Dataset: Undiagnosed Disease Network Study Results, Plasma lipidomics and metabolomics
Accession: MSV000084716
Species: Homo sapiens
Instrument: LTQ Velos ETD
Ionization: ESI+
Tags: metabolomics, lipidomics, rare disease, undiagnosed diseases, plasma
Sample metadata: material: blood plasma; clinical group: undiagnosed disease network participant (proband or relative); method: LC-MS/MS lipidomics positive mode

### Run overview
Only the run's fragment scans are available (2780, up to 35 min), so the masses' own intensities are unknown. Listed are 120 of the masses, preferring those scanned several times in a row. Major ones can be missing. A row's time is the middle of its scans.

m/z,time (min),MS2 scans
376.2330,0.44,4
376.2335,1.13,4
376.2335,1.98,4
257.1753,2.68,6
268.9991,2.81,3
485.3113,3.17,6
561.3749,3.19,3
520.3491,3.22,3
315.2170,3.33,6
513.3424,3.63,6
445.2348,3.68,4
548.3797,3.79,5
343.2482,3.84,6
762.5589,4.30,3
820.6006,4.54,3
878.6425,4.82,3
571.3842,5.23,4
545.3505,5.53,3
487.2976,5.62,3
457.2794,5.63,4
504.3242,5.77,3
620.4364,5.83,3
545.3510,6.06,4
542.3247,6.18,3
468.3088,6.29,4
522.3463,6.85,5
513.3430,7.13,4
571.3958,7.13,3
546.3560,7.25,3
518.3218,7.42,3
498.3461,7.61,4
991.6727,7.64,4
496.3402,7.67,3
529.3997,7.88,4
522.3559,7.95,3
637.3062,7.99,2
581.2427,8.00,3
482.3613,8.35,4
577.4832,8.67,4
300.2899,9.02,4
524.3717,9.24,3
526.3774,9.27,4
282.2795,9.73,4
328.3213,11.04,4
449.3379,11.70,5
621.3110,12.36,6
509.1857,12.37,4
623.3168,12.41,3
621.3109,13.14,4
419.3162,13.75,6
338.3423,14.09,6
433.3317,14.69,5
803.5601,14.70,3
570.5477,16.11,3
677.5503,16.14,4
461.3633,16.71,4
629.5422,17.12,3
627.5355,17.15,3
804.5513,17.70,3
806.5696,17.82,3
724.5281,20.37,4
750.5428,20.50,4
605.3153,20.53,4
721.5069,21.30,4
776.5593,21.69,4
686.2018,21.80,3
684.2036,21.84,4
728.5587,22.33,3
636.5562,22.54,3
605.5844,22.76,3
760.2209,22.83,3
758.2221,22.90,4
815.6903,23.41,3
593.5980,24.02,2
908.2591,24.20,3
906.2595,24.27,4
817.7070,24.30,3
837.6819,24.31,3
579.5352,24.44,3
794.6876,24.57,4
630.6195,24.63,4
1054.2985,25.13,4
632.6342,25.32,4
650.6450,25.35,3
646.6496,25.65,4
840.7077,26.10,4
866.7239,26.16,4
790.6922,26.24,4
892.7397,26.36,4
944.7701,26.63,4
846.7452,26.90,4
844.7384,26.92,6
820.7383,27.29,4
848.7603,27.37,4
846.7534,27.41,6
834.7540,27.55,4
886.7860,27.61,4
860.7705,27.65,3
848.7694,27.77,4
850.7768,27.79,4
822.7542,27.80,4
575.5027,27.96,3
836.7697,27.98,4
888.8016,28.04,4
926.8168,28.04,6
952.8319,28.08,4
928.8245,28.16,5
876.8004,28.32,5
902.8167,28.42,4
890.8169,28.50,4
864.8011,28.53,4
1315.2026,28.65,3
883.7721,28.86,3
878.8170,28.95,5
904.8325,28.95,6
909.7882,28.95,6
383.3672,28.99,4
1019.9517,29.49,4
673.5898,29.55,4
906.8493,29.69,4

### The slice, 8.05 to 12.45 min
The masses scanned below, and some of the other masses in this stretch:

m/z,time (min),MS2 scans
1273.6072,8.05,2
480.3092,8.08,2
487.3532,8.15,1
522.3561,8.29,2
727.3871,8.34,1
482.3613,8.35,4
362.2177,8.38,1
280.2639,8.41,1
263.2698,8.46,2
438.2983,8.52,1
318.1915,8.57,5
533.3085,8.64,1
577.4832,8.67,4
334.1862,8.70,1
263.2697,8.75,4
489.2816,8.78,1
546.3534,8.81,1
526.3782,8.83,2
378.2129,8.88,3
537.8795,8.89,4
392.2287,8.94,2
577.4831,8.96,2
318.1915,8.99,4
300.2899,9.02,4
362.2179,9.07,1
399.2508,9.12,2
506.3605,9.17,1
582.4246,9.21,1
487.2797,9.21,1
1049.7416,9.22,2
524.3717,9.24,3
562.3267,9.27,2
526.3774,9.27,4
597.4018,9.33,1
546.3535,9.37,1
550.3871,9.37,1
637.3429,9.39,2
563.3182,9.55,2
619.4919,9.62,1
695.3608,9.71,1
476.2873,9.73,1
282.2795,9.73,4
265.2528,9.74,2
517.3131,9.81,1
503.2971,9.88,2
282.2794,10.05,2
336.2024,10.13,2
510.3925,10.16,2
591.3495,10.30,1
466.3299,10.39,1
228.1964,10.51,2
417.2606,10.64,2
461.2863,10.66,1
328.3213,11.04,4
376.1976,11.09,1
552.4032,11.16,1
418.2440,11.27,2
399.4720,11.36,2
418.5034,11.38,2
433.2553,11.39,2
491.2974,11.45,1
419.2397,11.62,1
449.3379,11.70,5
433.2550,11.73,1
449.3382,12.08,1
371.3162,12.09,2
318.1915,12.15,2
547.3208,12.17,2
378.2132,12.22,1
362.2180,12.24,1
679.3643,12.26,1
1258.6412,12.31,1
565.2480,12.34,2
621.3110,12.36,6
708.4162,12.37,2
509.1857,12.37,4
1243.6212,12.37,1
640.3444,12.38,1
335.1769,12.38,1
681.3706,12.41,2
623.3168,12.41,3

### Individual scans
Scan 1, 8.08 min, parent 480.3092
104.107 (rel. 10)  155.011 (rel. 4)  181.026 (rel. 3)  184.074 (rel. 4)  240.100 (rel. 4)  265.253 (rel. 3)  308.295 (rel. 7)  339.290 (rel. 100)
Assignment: Lipid: LPE 18:1 (C23H46NO7P, [M+H]+).
Peak assignments: m/z 339.290 C21H39O3+ (C2H8NO4P lost) | m/z 308.295 C20H38NO+ (C3H9O6P lost) | m/z 240.100 C8H19NO5P+ | m/z 155.011 C3H8O5P+

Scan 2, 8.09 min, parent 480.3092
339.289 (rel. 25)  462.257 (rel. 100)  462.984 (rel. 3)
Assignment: Ion formula probably C23H47NO7P+. Some main peaks are unassigned, so the spectrum may be mixed.

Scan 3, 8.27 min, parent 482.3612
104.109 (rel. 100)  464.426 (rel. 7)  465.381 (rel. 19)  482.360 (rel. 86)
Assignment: Ion formula C24H53NO6P+; adduct and structure open. A better scan would help confirm this.

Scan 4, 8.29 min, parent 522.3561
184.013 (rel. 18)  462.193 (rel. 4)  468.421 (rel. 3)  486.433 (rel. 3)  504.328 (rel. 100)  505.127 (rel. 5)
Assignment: Ion formula probably C26H53NO7P+. Some main peaks are unassigned, so the spectrum may be mixed.

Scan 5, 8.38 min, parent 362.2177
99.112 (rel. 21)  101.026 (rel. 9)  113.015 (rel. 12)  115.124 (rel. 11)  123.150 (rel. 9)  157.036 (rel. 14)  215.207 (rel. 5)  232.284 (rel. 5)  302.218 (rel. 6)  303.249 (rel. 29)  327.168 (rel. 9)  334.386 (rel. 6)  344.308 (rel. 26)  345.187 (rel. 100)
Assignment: Ion formula C17H32NO7+; adduct and structure open. A better scan would help confirm this.

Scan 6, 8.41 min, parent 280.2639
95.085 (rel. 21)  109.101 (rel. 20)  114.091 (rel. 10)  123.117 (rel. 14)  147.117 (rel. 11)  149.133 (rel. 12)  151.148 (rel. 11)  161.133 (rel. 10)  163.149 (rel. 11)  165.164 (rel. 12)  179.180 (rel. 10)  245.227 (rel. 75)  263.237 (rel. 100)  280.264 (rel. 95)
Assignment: Tentatively the lipid FA 18:2 amide (C18H33NO, [M+H]+). Estimated probability 0.64.
Peak assignments: m/z 280.264 precursor | m/z 263.237 C18H31O+ (NH3 lost) | m/z 245.227 C18H29+ (H2O + NH3 lost) | m/z 179.180 C13H23+ (C5H11NO lost) | m/z 165.164 C12H21+ (C6H13NO lost) | m/z 163.149 C12H19+ (C6H15NO lost) | m/z 151.148 C11H19+ (C7H15NO lost) | m/z 149.133 C11H17+ (C7H17NO lost) | m/z 147.117 C11H15+ | m/z 123.117 C9H15+ (C9H19NO lost) | m/z 114.091 C6H12NO+ (C12H22 lost) | m/z 109.101 C8H13+ (C10H21NO lost) | m/z 95.085 C7H11+ (C11H23NO lost)

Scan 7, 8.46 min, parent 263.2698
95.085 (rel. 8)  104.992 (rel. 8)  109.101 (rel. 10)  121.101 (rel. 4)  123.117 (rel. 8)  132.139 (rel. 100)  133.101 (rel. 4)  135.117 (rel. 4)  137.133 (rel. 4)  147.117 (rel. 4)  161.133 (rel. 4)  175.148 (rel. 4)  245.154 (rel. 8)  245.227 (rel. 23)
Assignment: Ion formula probably C14H35N2O2+. A better scan would help confirm this. Estimated probability 0.72.
Peak assignments: m/z 135.117 C10H15+ | m/z 132.139 C7H18NO+ (C7H17NO lost) | m/z 123.117 C9H15+ | m/z 121.101 C9H13+ | m/z 109.101 C8H13+ | m/z 95.085 C7H11+

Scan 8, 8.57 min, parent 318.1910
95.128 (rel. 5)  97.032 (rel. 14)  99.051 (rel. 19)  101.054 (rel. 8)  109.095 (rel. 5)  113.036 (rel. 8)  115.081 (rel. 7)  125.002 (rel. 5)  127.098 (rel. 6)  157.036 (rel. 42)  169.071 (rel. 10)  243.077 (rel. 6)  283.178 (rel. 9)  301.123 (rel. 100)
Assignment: Ion formula probably C15H28NO6+. A better scan would help confirm this.

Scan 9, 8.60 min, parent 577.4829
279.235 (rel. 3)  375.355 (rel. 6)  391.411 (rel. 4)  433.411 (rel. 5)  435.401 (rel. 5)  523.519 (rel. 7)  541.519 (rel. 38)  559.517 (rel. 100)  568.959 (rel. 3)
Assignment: Ion formula C36H65O5+; adduct and structure open. A better scan would help confirm this. Some main peaks are unassigned, so the spectrum may be mixed.

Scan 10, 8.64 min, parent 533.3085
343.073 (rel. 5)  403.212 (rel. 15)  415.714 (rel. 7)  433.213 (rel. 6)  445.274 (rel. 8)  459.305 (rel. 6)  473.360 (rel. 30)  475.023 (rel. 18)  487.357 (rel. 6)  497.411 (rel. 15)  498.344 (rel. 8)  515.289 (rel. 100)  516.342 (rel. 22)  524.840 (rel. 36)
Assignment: Ion formula probably C28H46NaO8+. A better scan would help confirm this.

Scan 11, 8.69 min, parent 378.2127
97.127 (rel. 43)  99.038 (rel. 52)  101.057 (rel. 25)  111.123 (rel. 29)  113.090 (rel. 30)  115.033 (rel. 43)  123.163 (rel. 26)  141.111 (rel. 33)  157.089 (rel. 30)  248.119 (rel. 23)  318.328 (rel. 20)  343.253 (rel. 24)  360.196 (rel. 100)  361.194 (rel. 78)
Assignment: Ion formula probably C17H32NO8+. A better scan would help confirm this.

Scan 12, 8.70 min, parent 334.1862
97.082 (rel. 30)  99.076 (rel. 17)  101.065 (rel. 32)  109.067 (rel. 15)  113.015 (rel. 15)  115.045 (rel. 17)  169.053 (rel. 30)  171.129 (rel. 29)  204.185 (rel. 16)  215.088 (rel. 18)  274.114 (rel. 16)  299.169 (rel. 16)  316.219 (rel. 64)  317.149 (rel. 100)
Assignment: No annotation.

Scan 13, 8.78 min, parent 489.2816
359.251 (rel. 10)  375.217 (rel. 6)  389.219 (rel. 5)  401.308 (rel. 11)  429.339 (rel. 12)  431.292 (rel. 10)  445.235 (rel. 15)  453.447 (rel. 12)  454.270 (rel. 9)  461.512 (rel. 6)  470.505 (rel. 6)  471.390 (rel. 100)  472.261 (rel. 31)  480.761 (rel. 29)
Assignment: Ion formula probably C26H42NaO7+. A better scan would help confirm this.

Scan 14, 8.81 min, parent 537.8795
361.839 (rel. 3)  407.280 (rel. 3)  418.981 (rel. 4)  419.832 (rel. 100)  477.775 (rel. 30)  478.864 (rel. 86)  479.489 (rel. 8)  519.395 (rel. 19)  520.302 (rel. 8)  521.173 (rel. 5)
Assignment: Likely inorganic or metal-containing ion. Estimated probability 0.80.

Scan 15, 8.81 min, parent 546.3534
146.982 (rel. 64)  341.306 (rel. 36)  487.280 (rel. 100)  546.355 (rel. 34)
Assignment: Probably LPC 18:0, C26H54NO7P, as [M+Na]+. Estimated probability 0.74.
Peak assignments: m/z 546.355 precursor | m/z 487.280 C23H45NaO7P+ (C3H9N lost) | m/z 341.306 C21H41O3+ | m/z 146.982 C2H5NaO4P+

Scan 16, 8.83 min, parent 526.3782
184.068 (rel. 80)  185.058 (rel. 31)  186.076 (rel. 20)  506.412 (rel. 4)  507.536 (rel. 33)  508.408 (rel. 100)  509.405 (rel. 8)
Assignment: Ion formula probably C26H55NO7P+. What was isolated is the M+2 isotope of that ion.

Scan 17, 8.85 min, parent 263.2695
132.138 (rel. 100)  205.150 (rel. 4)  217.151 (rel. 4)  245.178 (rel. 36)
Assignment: Ion formula probably C14H35N2O2+. A better scan would help confirm this. Estimated probability 0.73.
Peak assignments: m/z 132.138 C7H18NO+ (C7H17NO lost)

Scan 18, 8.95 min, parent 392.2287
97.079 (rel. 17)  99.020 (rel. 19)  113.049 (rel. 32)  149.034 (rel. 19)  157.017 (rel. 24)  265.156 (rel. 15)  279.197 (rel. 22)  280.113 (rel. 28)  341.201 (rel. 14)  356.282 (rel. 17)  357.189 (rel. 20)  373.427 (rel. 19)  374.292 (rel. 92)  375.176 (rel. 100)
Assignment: Ion formula probably C18H34NO8+. A better scan would help confirm this.

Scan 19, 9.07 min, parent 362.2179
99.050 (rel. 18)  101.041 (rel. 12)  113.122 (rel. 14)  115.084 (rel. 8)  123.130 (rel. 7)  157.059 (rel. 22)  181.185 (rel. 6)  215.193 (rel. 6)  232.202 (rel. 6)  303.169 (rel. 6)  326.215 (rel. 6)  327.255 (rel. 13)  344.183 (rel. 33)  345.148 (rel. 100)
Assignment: Ion formula C17H32NO7+; adduct and structure open. A better scan would help confirm this.

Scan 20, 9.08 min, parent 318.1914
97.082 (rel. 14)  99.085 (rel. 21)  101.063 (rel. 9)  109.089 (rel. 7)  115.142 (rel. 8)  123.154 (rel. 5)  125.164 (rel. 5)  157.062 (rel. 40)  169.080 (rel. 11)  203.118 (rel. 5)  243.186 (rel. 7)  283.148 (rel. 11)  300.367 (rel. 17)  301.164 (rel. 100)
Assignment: Ion formula C15H28NO6+; adduct and structure open. A better scan would help confirm this.

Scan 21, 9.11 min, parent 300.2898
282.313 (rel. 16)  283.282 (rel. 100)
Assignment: Ion formula C18H38NO2+; adduct and structure open. Some main peaks are unassigned, so the spectrum may be mixed.

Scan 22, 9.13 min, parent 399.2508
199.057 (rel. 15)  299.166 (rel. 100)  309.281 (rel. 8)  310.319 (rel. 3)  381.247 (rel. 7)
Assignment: Ion formula C18H40O7P+; adduct and structure open. A better scan would help confirm this. Some main peaks are unassigned, so the spectrum may be mixed.

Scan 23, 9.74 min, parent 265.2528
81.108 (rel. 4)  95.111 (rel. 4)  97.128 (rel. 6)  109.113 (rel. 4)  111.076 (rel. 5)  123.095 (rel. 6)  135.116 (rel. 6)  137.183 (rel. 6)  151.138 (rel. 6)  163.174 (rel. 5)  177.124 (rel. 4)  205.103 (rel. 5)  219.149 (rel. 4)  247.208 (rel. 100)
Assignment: Ion formula C18H33O+; adduct and structure open. A better scan would help confirm this. Some main peaks are unassigned, so the spectrum may be mixed.

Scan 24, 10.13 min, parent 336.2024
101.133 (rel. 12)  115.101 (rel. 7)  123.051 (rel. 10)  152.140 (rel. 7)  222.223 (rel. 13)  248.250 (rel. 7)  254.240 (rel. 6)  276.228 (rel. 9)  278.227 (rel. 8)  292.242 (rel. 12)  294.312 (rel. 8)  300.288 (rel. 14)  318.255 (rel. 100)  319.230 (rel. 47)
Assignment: Ion formula probably C15H30NO7+. Another ion of the same compound would help confirm this.

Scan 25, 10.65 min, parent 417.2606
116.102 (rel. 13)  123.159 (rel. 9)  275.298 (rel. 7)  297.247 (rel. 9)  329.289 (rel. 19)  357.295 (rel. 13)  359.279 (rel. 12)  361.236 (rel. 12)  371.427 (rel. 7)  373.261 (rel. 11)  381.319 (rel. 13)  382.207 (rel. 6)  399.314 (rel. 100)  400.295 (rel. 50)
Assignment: Ion formula probably C18H42O8P+. Another ion of the same compound would help confirm this.

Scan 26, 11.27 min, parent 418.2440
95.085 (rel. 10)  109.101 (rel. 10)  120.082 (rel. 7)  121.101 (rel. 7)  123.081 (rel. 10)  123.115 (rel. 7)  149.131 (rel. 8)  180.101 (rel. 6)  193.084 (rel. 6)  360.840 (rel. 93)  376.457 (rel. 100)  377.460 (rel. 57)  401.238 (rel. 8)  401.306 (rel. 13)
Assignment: Low-mass fragments fit 121.101 C9H13+, 120.082 C8H10N+, 109.101 C8H13+, 95.085 C7H11+.

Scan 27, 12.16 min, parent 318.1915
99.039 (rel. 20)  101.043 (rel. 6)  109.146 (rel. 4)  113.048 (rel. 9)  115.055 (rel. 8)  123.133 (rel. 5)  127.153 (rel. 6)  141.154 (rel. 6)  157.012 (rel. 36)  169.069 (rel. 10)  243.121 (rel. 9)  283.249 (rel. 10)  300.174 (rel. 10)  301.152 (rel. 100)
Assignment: Ion formula C15H28NO6+; adduct and structure open. A better scan would help confirm this.

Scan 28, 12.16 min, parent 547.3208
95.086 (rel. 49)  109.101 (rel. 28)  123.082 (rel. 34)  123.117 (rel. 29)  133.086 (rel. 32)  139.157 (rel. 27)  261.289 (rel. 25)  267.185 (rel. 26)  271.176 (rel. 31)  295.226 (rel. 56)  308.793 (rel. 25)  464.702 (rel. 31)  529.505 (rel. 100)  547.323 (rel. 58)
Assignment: Low-mass fragments fit 123.117 C9H15+, 109.101 C8H13+, 95.086 C7H11+.

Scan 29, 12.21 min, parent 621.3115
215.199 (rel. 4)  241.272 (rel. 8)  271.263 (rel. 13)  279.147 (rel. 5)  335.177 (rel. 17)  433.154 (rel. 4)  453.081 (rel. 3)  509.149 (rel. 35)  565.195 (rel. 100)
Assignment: Ion formula C33H51O7P2+; adduct and structure open. A better scan would help confirm this. Some main peaks are unassigned, so the spectrum may be mixed.

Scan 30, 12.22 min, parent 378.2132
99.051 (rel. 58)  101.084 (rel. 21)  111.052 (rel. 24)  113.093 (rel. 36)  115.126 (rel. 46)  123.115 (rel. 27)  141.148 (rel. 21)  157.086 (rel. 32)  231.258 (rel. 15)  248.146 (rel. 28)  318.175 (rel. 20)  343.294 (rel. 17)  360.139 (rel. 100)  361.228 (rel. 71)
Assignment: Ion formula probably C17H32NO8+. A better scan would help confirm this.

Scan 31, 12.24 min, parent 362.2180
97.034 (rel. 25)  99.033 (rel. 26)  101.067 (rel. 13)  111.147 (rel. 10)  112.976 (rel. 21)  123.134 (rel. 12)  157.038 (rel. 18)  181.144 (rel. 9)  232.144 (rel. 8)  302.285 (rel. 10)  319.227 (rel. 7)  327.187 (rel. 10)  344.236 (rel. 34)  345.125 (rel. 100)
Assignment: Ion formula C17H32NO7+; adduct and structure open. A better scan would help confirm this.

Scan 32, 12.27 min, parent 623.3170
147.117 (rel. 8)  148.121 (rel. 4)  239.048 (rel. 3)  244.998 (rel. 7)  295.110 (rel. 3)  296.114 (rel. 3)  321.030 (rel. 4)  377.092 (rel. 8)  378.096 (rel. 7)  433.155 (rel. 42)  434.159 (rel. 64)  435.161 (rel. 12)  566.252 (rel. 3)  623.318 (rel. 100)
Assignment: Ion formula probably C33H51O7P2+. What was isolated is the M+2 isotope of that ion.

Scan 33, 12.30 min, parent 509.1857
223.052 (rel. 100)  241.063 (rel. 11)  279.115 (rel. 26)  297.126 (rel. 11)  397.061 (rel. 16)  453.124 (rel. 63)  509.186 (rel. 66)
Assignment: Likely metal adduct ion. Estimated probability 0.66.

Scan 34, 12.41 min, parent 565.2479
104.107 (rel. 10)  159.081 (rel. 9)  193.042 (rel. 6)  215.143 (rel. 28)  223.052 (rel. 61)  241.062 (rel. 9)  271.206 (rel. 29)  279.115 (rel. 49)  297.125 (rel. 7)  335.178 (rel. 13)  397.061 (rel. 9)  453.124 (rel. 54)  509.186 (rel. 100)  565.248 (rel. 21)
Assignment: Ion formula probably C29H43O7P2+. Estimated probability 0.58.
Peak assignments: m/z 565.248 precursor | m/z 509.186 C25H35O7P2+ (C4H8 lost) | m/z 453.124 C21H27O7P2+ (C8H16 lost) | m/z 397.061 C17H19O7P2+ (C12H24 lost) | m/z 297.125 C15H22O4P+ | m/z 279.115 C15H20O3P+ | m/z 271.206 C19H27O+ | m/z 241.062 C11H14O4P+ | m/z 223.052 C11H12O3P+ | m/z 215.143 C15H19O+ | m/z 159.081 C11H11O+

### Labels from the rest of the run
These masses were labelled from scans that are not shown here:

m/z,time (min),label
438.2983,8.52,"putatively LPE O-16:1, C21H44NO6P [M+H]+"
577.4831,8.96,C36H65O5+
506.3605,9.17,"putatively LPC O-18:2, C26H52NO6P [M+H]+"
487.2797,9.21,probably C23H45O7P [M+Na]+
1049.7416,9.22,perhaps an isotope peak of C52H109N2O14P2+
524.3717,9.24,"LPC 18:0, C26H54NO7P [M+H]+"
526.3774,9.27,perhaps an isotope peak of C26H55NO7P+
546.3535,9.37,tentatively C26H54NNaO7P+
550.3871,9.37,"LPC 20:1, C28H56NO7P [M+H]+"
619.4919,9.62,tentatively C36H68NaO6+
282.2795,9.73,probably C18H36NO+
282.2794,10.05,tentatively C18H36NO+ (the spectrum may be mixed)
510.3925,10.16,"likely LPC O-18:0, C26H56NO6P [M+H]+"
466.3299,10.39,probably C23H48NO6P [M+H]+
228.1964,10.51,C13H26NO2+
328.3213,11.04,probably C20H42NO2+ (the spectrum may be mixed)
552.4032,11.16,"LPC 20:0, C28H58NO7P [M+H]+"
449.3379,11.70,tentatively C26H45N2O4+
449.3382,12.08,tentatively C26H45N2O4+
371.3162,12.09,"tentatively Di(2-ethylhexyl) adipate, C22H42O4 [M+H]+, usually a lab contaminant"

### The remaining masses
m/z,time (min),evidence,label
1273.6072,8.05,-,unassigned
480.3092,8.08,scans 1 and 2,"LPE 18:1, C23H46NO7P [M+H]+"
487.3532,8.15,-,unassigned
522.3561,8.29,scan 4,tentatively C26H53NO7P+ (the spectrum may be mixed)
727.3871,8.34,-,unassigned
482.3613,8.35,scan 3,probably C24H53NO6P+
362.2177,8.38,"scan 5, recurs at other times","probably C17H32NO7+ (perhaps background, or a peak's tail)"
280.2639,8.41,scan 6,"tentatively FA 18:2 amide, C18H33NO [M+H]+"
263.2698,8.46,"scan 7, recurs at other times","tentatively C14H35N2O2+ (perhaps background, or a peak's tail)"
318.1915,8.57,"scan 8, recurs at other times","tentatively C15H28NO6+ (perhaps background, or a peak's tail)"
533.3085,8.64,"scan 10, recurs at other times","tentatively C28H46NaO8+ (perhaps background, or a peak's tail)"
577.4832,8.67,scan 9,probably C36H65O5+ (the spectrum may be mixed)
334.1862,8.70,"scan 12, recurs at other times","unassigned (perhaps background, or a peak's tail)"
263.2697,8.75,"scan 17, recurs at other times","tentatively C14H35N2O2+ (perhaps background, or a peak's tail)"
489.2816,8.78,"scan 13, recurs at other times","tentatively C26H42NaO7+ (perhaps background, or a peak's tail)"
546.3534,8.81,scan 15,"likely LPC 18:0, C26H54NO7P [M+Na]+"
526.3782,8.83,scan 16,perhaps an isotope peak of C26H55NO7P+
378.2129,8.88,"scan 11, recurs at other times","tentatively C17H32NO8+ (perhaps background, or a peak's tail)"
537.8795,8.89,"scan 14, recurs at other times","probably an inorganic or metal-containing ion (perhaps background, or a peak's tail)"
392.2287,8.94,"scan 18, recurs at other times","tentatively C18H34NO8+ (perhaps background, or a peak's tail)"
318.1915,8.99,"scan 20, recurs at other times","probably C15H28NO6+ (perhaps background, or a peak's tail)"
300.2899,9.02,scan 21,probably C18H38NO2+ (the spectrum may be mixed)
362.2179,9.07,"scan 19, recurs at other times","probably C17H32NO7+ (perhaps background, or a peak's tail)"
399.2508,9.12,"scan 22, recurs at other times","probably C18H40O7P+ (the spectrum may be mixed) (perhaps background, or a peak's tail)"
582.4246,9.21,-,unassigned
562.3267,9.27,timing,probably [M+K]+ of the molecule that gives 524.3717 (LPC 18:0)
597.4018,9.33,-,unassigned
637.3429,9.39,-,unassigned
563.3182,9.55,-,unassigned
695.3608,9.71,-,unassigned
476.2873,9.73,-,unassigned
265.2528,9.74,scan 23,probably C18H33O+ (the spectrum may be mixed)
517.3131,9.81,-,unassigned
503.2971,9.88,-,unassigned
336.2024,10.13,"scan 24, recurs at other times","tentatively C15H30NO7+ (perhaps background, or a peak's tail)"
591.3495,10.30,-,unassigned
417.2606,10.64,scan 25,tentatively C18H42O8P+
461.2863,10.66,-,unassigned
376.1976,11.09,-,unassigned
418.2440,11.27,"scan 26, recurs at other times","unassigned (perhaps background, or a peak's tail)"
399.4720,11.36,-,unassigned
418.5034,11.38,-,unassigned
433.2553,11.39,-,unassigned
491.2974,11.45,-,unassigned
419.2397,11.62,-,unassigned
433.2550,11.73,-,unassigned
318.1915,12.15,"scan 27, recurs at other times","probably C15H28NO6+ (perhaps background, or a peak's tail)"
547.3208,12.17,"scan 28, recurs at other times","unassigned (perhaps background, or a peak's tail)"
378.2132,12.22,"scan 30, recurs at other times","tentatively C17H32NO8+ (perhaps background, or a peak's tail)"
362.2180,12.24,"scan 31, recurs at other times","probably C17H32NO7+ (perhaps background, or a peak's tail)"
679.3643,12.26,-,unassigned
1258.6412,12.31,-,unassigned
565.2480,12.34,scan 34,tentatively C29H43O7P2+
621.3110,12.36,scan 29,probably C33H51O7P2+ (the spectrum may be mixed)
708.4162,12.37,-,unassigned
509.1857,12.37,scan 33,probably a metal adduct ion
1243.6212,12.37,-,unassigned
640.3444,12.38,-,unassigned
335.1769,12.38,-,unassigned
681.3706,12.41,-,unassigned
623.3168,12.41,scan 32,perhaps an isotope peak of C33H51O7P2+

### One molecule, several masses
- At 9.24 min, 2 masses probably come from one molecule, LPC 18:0 (C26H54NO7P): 524.3717 [M+H]+ and 562.3267 [M+K]+.